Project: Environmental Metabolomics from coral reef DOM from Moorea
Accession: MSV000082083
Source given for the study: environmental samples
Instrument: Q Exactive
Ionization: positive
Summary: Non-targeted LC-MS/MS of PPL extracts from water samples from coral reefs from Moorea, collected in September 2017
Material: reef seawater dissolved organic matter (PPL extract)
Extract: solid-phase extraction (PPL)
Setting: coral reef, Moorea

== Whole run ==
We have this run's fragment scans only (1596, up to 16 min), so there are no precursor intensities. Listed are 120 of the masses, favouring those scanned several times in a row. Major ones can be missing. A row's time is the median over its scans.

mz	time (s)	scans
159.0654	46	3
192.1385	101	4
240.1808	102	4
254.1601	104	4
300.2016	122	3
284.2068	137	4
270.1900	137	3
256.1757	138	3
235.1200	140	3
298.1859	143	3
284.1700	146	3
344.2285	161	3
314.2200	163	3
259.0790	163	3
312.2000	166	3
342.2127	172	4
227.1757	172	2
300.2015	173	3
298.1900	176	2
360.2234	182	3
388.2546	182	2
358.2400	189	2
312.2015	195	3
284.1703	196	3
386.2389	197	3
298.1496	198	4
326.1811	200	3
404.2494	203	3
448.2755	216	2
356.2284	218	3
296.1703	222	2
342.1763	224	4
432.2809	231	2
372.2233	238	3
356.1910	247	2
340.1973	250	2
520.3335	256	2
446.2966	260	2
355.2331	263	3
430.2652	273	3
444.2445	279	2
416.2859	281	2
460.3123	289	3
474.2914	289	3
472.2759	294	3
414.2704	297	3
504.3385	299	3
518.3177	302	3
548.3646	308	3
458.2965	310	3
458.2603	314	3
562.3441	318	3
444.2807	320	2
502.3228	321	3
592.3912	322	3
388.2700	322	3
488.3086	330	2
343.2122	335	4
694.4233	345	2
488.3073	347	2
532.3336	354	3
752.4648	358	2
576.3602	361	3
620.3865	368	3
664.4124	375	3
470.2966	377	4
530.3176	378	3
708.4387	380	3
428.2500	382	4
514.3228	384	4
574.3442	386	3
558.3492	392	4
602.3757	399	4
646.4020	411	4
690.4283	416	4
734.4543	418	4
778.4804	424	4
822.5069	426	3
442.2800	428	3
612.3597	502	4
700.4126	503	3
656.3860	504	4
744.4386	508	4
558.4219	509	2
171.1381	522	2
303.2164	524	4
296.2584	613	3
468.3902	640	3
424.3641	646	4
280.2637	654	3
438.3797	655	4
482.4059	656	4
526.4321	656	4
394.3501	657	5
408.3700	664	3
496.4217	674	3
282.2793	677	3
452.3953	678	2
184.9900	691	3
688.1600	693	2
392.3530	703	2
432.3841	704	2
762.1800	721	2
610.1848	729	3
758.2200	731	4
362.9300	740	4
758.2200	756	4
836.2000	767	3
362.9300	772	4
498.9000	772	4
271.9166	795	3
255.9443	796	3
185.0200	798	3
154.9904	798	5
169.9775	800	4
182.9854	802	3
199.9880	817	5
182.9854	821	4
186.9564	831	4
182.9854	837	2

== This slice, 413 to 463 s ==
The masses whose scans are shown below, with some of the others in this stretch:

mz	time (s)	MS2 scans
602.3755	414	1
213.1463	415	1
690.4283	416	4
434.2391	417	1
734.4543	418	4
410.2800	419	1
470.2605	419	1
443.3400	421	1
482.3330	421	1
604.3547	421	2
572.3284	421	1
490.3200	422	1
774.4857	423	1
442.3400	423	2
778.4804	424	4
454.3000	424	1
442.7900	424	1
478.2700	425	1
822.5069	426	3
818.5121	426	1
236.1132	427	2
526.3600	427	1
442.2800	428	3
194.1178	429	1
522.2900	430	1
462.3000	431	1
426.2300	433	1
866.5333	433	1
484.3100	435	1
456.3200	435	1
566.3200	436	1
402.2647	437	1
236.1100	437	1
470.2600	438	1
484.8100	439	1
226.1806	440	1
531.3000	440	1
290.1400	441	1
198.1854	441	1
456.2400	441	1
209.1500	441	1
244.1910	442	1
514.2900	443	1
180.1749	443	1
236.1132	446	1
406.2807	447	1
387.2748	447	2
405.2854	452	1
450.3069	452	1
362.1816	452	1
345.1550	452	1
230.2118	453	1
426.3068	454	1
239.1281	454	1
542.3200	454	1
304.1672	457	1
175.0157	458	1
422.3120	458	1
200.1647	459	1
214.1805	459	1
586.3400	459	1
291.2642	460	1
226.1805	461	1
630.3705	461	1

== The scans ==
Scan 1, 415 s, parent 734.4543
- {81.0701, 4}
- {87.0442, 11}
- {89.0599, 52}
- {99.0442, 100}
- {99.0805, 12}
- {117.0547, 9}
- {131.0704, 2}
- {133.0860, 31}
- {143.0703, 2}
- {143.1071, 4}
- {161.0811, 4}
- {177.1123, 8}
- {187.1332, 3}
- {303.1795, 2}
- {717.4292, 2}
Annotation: Assigned ions: 99.0805 C6H11O+, 99.0442 C5H7O2+, 89.0599 C4H9O2+, 87.0442 C4H7O2+. Likely formula C33H64O16 ([M+NH4]+, ion C33H68NO16+).

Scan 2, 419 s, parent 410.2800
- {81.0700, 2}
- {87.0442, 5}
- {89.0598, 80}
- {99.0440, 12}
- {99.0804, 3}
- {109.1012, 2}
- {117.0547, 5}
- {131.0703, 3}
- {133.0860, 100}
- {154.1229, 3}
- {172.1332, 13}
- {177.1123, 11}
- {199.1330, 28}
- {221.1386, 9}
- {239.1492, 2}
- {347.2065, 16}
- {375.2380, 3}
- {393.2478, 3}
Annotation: Small ions: 172.1332 C9H18NO2+, 117.0547 C5H9O3+, 99.0440 C5H7O2+, 89.0598 C4H9O2+. Often a marker: 89.0598 (polyethylene glycol unit); isomers are possible.

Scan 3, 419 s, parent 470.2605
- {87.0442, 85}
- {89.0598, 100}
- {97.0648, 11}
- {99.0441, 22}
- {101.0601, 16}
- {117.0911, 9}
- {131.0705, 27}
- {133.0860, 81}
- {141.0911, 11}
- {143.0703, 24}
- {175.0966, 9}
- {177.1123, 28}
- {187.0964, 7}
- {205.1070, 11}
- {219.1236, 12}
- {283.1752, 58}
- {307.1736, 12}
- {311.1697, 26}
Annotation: Assigned product ions: 311.1697 C13H27O8+, 283.1752 C12H27O7+, 143.0703 C7H11O3+, 131.0705 C6H11O3+, 89.0598 C4H9O2+, 87.0442 C4H7O2+. Tentative composition C20H40NO11+.

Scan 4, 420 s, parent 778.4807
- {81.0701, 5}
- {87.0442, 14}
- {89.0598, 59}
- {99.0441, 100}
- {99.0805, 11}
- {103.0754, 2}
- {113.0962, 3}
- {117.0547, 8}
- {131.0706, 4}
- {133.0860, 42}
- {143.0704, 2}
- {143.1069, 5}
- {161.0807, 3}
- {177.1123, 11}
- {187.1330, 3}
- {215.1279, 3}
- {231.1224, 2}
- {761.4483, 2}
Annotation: Peaks explained: 99.0441 C5H7O2+, 89.0598 C4H9O2+, 87.0442 C4H7O2+. Likely formula C35H68O17 ([M+NH4]+, ion C35H72NO17+).
Chance of each structure for C35H68O17 [M+NH4]+:
- C#CCOCCOCCOCCOCCOCCOCCOCCOCCOCCOCCOCCOCCOCCOCCOCCOCCO: 16%
- not listed: 84%

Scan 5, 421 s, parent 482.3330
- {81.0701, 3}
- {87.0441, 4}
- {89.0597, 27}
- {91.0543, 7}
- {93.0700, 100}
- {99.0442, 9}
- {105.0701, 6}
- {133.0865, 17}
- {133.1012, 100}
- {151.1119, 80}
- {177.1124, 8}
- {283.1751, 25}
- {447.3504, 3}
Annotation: Fragment formulas: 283.1751 C12H27O7+, 151.1119 C10H15O+, 99.0442 C5H7O2+, 93.0700 C7H9+, 91.0543 C7H7+, 89.0597 C4H9O2+. Level 4: C23H44O9 | [M+NH4]+.

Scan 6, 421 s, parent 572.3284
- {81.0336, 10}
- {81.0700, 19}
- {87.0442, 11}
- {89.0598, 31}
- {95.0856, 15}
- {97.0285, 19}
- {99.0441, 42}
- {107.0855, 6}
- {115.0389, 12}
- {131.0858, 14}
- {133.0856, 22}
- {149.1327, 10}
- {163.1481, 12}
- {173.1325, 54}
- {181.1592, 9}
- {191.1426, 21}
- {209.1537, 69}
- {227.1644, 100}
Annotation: Fragment formulas: 227.1644 C13H23O3+, 209.1537 C13H21O2+, 173.1325 C13H17+. Tentative composition C25H50NO13+.

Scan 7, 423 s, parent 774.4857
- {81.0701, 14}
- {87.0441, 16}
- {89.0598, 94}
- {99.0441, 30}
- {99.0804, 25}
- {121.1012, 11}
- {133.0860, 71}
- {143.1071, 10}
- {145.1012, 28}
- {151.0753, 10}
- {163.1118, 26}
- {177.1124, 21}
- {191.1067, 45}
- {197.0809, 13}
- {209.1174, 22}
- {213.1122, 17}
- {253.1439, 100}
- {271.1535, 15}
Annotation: Small ions: 163.1118 C11H15O+, 145.1012 C11H13+, 99.0804 C6H11O+, 99.0441 C5H7O2+, 89.0598 C4H9O2+. Often a marker: 89.0598 (polyethylene glycol unit); isomers are possible.

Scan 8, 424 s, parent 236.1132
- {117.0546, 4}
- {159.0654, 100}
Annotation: Fragment formulas: 159.0654 C7H11O4+, 117.0546 C5H9O3+. Composition C9H18NO6+; not identified further.
Chance of each structure for C9H14O6 [M+NH4]+:
- triacetin, CC(=O)OCC(COC(C)=O)OC(C)=O: 32%
- not listed: 68%

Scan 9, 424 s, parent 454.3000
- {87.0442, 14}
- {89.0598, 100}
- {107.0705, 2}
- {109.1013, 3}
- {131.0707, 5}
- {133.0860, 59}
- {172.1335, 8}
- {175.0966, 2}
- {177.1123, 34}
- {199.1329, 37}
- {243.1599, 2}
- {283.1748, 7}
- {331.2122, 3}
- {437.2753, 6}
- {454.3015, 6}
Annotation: Assigned ions: 437.2753 C21H41O9+, 283.1748 C12H27O7+, 199.1329 C11H19O3+, 172.1335 C9H18NO2+, 89.0598 C4H9O2+, 87.0442 C4H7O2+. Likely formula C21H40O9 ([M+NH4]+, ion C21H44NO9+).

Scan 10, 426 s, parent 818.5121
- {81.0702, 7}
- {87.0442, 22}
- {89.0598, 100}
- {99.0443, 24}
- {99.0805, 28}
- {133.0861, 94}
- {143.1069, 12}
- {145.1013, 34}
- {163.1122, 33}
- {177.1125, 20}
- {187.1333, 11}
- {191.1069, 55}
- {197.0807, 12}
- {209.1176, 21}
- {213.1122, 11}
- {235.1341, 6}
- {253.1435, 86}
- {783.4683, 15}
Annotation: Small ions: 163.1122 C11H15O+, 145.1013 C11H13+, 99.0805 C6H11O+, 99.0443 C5H7O2+, 89.0598 C4H9O2+. Often a marker: 89.0598 (polyethylene glycol unit); isomers are possible.

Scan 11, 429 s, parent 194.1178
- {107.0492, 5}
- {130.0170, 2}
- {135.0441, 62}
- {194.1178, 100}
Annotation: Fragments: 135.0441 C8H7O2+, 107.0492 C7H7O+. Composition C11H16NO2+; not identified further.

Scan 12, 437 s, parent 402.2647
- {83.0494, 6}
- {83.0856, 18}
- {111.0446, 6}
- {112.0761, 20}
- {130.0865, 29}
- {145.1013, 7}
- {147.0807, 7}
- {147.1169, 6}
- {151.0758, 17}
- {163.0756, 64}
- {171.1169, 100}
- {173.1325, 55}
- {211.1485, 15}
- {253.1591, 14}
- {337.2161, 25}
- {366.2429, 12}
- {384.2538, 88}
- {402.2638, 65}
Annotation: Peaks explained: 384.2538 C24H34NO3+, 171.1169 C13H15+. Composition C24H36NO4+; not identified further.
Chance of each structure for C24H35NO4 [M+H]+:
- Aspochalasin D, CC1=CC2C=C(C)C(C)C3C(CC(C)C)N=C(O)C23C(=O)C=CC(O)C(O)CC1: 22%
- CCC=CC(=O)NC1CC(C)C(CC=C(C)C=CC2CC(C)=CC(=O)O2)OC1C: 4%
- not listed: 74%

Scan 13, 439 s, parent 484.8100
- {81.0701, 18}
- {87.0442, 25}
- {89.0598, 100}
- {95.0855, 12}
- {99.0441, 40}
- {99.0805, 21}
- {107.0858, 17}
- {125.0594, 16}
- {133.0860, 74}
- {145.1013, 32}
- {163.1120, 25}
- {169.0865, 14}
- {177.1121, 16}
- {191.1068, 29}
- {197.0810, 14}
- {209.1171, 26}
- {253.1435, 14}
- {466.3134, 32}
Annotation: Small ions: 163.1120 C11H15O+, 145.1013 C11H13+, 99.0441 C5H7O2+, 89.0598 C4H9O2+, 87.0442 C4H7O2+. Often a marker: 89.0598 (polyethylene glycol unit); isomers are possible.

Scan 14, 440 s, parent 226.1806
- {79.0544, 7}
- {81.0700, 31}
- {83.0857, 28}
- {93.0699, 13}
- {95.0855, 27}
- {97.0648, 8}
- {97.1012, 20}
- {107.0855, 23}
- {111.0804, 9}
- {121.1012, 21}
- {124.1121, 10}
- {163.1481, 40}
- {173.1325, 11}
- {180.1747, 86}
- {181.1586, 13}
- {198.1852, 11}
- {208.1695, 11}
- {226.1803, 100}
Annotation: Fragment formulas: 180.1747 C12H22N+, 163.1481 C12H19+, 81.0700 C6H9+. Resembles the [M+H-H2O]+ spectrum of Brassylic acid (O=C(O)CCCCCCCCCCCC(=O)O, m/z 227.1642); the precursor differs by +HN -O. (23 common, 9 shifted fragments) Ion formula C13H24NO2+. Suggests O replaced by NH (such as acid to amide). The scaffold is a hypothesis.

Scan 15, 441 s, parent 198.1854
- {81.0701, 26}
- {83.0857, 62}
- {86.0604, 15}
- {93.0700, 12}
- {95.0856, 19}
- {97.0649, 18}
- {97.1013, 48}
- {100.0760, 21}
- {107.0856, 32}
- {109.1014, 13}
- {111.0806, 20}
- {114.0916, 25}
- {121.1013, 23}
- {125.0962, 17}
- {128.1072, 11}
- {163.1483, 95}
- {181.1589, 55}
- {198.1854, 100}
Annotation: Composition C12H24NO+; not identified further.

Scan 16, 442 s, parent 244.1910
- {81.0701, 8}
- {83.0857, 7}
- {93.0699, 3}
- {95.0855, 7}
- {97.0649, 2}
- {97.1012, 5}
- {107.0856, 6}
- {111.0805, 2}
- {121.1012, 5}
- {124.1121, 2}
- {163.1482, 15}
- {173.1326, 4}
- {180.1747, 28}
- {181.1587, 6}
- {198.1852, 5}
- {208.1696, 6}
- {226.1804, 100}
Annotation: Assigned product ions: 226.1804 C13H24NO2+, 180.1747 C12H22N+, 163.1482 C12H19+, 81.0701 C6H9+. Likely formula C13H25NO3 ([M+H]+, ion C13H26NO3+).
Chance of each structure for C13H25NO3 [M+H]+:
- 13-amino-13-oxotridecanoic acid, NC(=O)CCCCCCCCCCCC(=O)O (in silico): 21%
- not listed: 79%

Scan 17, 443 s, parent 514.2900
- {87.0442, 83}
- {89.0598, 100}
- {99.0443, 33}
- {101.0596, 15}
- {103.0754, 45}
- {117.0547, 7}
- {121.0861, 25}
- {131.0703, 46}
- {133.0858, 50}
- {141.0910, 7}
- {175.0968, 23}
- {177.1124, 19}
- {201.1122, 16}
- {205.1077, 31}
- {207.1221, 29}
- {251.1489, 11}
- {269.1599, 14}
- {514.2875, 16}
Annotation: Small ions: 131.0703 C6H11O3+, 103.0754 C5H11O2+, 99.0443 C5H7O2+, 89.0598 C4H9O2+, 87.0442 C4H7O2+. Often a marker: 89.0598 (polyethylene glycol unit); isomers are possible.

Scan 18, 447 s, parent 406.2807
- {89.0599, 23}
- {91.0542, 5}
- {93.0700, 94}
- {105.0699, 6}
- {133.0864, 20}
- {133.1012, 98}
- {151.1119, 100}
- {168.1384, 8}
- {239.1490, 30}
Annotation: Assigned ions: 239.1490 C10H23O6+, 168.1384 C10H18NO+, 151.1119 C10H15O+, 105.0699 C8H9+, 93.0700 C7H9+, 89.0599 C4H9O2+. Likely formula C20H36O7 ([M+NH4]+, ion C20H40NO7+).

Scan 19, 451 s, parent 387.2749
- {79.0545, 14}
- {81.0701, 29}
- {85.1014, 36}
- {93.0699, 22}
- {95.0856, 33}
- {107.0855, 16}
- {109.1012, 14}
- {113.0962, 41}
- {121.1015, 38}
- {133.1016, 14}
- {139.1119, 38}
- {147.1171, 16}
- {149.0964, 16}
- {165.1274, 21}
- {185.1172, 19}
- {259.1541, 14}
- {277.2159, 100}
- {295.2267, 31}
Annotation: Fragments: 277.2159 C18H29O2+, 113.0962 C7H13O+. Composition C21H39O6+; not identified further.

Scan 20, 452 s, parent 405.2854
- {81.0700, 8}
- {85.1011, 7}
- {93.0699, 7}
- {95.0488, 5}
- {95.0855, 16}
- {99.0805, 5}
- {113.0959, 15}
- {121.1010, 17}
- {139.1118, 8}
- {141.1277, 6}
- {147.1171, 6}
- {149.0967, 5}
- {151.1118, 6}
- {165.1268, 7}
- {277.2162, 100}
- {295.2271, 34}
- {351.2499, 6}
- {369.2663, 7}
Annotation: Fragments: 295.2271 C18H31O3+, 277.2162 C18H29O2+. Tentatively the lipid MG 18:1;O3 (C21H40O7, [M+H]+).

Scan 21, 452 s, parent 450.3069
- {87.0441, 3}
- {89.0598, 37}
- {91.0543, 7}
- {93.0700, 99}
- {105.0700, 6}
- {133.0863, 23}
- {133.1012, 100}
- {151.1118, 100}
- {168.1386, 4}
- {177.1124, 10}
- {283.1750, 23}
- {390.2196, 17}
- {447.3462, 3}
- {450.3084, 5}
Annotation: Assigned ions: 151.1118 C10H15O+, 93.0700 C7H9+, 89.0598 C4H9O2+. Likely formula C22H40O8 ([M+NH4]+, ion C22H44NO8+).

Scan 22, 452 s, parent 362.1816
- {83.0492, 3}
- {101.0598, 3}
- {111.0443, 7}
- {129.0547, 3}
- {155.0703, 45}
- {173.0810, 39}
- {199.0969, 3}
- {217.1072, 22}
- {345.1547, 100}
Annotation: Neutral losses: NH3 to 345.1547. Peaks explained: 345.1547 C16H25O8+, 217.1072 C10H17O5+, 173.0810 C8H13O4+, 155.0703 C8H11O3+, 111.0443 C6H7O2+. [M+NH4]+ of C16H24O8; best candidate, uncertain: 1,4,11,14-tetraoxacycloicosane-5,10,15,20-tetrone, O=C1CCCCC(=O)OCCOC(=O)CCCCC(=O)OCCO1.
Chance of each structure for C16H24O8 [M+NH4]+:
- 1,4,11,14-tetraoxacycloicosane-5,10,15,20-tetrone, O=C1CCCCC(=O)OCCOC(=O)CCCCC(=O)OCCO1: 54%
- 1,6,11,16-tetraoxacycloicosane-2,5,12,15-tetrone, O=C1CCC(=O)OCCCCOC(=O)CCC(=O)OCCCCO1: 3%
- not listed: 43%

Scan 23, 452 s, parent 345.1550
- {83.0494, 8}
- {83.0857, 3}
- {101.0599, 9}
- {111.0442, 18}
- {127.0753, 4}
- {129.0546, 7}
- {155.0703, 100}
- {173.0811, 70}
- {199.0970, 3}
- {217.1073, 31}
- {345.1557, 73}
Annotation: Elutes with scan 22, and together they fit one molecule, C16H24O8, as [M+NH4]+ there and [M+H]+ here. So this ion is probably C16H25O8+.

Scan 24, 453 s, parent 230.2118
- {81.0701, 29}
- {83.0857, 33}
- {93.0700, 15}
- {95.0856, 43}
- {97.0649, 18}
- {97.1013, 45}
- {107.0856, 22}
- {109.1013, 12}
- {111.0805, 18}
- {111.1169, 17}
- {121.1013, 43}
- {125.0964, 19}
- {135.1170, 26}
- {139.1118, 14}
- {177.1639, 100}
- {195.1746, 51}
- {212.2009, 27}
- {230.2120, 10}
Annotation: Fragments: 195.1746 C13H23O+, 177.1639 C13H21+, 121.1013 C9H13+, 97.1013 C7H13+, 95.0856 C7H11+, 83.0857 C6H11+. Composition C13H28NO2+; not identified further.

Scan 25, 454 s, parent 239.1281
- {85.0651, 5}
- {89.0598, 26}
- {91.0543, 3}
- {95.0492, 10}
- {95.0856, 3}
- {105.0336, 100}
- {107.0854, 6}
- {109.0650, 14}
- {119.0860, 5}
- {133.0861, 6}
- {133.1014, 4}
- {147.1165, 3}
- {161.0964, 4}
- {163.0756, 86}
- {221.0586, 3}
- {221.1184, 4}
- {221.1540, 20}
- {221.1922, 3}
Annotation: Peaks explained: 163.0756 C10H11O2+, 105.0336 C7H5O+, 89.0598 C4H9O2+. Likely formula C13H18O4 ([M+H]+, ion C13H19O4+).

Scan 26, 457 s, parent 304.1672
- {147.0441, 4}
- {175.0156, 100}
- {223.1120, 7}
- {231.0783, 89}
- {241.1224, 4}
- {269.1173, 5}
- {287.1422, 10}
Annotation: Assigned ions: 231.0783 C10H16O4P+, 175.0156 C6H8O4P+. Likely formula C14H23O4P ([M+NH4]+, ion C14H27NO4P+).
Chance of each structure for C14H23O4P [M+NH4]+:
- dibutyl phenyl phosphate, CCCCOP(=O)(OCCCC)Oc1ccccc1: 10%
- (2,4-ditert-butylphenyl) dihydrogen phosphate, CC(C)(C)c1ccc(OP(=O)(O)O)c(C(C)(C)C)c1: 9%
- (3,5-ditert-butylphenyl) dihydrogen phosphate, CC(C)(C)c1cc(OP(=O)(O)O)cc(C(C)(C)C)c1: 5%
- not listed: 76%

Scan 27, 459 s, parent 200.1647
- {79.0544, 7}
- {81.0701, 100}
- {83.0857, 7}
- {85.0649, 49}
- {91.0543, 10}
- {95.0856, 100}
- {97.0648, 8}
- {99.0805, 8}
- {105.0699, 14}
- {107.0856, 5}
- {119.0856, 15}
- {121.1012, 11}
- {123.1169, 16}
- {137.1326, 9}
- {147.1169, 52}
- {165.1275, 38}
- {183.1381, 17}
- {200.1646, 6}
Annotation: Assigned product ions: 147.1169 C11H15+, 95.0856 C7H11+, 81.0701 C6H9+. Composition C11H22NO2+; not identified further.

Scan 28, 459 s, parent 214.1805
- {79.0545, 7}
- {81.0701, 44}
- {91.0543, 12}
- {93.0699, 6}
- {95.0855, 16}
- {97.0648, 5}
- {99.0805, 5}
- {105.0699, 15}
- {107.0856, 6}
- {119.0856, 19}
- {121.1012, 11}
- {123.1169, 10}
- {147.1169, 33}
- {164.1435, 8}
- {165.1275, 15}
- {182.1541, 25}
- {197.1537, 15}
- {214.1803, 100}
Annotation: Assigned ions: 147.1169 C11H15+, 81.0701 C6H9+. Composition C12H24NO2+; not identified further.

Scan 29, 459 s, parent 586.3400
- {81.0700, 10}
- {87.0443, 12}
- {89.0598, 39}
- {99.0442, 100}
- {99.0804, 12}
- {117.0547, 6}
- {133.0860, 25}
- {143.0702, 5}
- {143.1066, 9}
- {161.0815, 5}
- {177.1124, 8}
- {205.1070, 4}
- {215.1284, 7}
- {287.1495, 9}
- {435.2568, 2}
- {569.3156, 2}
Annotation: Small ions: 99.0804 C6H11O+, 99.0442 C5H7O2+, 89.0598 C4H9O2+, 87.0443 C4H7O2+, 81.0700 C6H9+. Often a marker: 89.0598 (polyethylene glycol unit); isomers are possible. Formula candidates: C30H52NO8S+, score 0.42; C33H48NO8+, score 0.22.

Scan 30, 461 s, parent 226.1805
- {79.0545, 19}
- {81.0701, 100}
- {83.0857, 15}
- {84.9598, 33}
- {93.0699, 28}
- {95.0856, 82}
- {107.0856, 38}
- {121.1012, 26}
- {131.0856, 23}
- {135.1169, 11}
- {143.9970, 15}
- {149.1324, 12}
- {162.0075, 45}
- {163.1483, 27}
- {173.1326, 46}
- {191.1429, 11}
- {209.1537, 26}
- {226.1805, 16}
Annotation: Assigned product ions: 173.1326 C13H17+, 95.0856 C7H11+, 81.0701 C6H9+. Composition C13H24NO2+; not identified further.

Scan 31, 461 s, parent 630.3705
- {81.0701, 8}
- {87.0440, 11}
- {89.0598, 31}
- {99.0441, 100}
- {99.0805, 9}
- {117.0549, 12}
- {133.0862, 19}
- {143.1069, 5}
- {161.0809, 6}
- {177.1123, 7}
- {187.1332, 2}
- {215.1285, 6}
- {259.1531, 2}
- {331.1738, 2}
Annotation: Fragments: 117.0549 C5H9O3+, 99.0805 C6H11O+, 99.0441 C5H7O2+, 89.0598 C4H9O2+, 87.0440 C4H7O2+, 81.0701 C6H9+. Formula C28H52O14 ([M+NH4]+), rings plus double bonds: 3. No structure assigned.

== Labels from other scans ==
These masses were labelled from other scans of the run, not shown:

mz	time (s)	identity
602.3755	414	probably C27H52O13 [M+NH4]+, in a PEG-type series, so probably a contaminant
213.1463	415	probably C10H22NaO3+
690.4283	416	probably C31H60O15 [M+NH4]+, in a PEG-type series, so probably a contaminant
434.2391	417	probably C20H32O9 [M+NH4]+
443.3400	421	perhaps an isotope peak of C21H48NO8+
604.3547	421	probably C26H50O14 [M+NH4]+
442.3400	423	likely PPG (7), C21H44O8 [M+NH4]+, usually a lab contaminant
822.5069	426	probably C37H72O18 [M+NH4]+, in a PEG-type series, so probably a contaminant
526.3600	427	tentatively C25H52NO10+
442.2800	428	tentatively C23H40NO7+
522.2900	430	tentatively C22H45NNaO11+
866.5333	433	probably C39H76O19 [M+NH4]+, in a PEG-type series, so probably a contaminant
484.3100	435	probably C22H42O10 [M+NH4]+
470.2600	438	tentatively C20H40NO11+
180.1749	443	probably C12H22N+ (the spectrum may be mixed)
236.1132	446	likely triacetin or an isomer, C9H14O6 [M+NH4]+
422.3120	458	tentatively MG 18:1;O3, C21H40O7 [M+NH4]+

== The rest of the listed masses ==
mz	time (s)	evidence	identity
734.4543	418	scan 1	probably C33H64O16 [M+NH4]+, in a PEG-type series, so probably a contaminant
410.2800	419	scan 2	no label
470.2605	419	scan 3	tentatively C20H40NO11+
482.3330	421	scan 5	probably C23H44O9 [M+NH4]+
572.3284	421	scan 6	tentatively C25H50NO13+
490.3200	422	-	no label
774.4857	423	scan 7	no label
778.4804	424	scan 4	probably C35H68O17 [M+NH4]+, in a PEG-type series, so probably a contaminant
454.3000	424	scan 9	probably C21H40O9 [M+NH4]+
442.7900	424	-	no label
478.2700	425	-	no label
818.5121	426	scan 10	no label
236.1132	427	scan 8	C9H18NO6+
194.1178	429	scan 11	C11H16NO2+
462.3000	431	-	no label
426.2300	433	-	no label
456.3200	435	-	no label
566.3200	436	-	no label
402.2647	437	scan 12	C24H36NO4+
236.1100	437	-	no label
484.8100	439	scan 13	no label
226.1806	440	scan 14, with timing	probably [M+H-H2O]+ of the molecule that gives 244.1910 (C13H25NO3)
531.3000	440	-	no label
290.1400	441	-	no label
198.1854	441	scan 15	C12H24NO+
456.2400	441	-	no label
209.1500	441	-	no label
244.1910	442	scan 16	probably C13H25NO3 [M+H]+
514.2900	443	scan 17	no label
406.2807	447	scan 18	probably C20H36O7 [M+NH4]+
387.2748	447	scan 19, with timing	probably [M+H-H2O]+ of the molecule that gives 405.2854 (tentatively MG 18:1;O3)
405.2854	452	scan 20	tentatively MG 18:1;O3, C21H40O7 [M+H]+
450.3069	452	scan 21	probably C22H40O8 [M+NH4]+
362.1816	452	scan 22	tentatively 1,4,11,14-tetraoxacycloicosane-5,10,15,20-tetrone, C16H24O8 [M+NH4]+, usually a lab contaminant
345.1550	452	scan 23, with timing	probably [M+H]+ of the molecule that gives 362.1816 (C16H24O8), usually a lab contaminant
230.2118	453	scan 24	C13H28NO2+
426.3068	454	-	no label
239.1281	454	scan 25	probably C13H18O4 [M+H]+
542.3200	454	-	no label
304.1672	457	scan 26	probably C14H23O4P [M+NH4]+
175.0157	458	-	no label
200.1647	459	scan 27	C11H22NO2+
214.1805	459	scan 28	C12H24NO2+
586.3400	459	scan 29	no label
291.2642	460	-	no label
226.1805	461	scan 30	C13H24NO2+
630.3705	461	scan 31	probably C28H52O14 [M+NH4]+

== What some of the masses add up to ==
- At 442 s, 2 masses probably come from one molecule, C13H25NO3: 244.1910 [M+H]+ and 226.1806 [M+H-H2O]+.
- At 452 s, 2 masses probably come from one molecule, tentatively MG 18:1;O3 (C21H40O7): 405.2854 [M+H]+ and 387.2748 [M+H-H2O]+.
- At 452 s, 2 masses probably come from one molecule, tentatively 1,4,11,14-tetraoxacycloicosane-5,10,15,20-tetrone (C16H24O8), usually a lab contaminant: 362.1816 [M+NH4]+ and 345.1550 [M+H]+.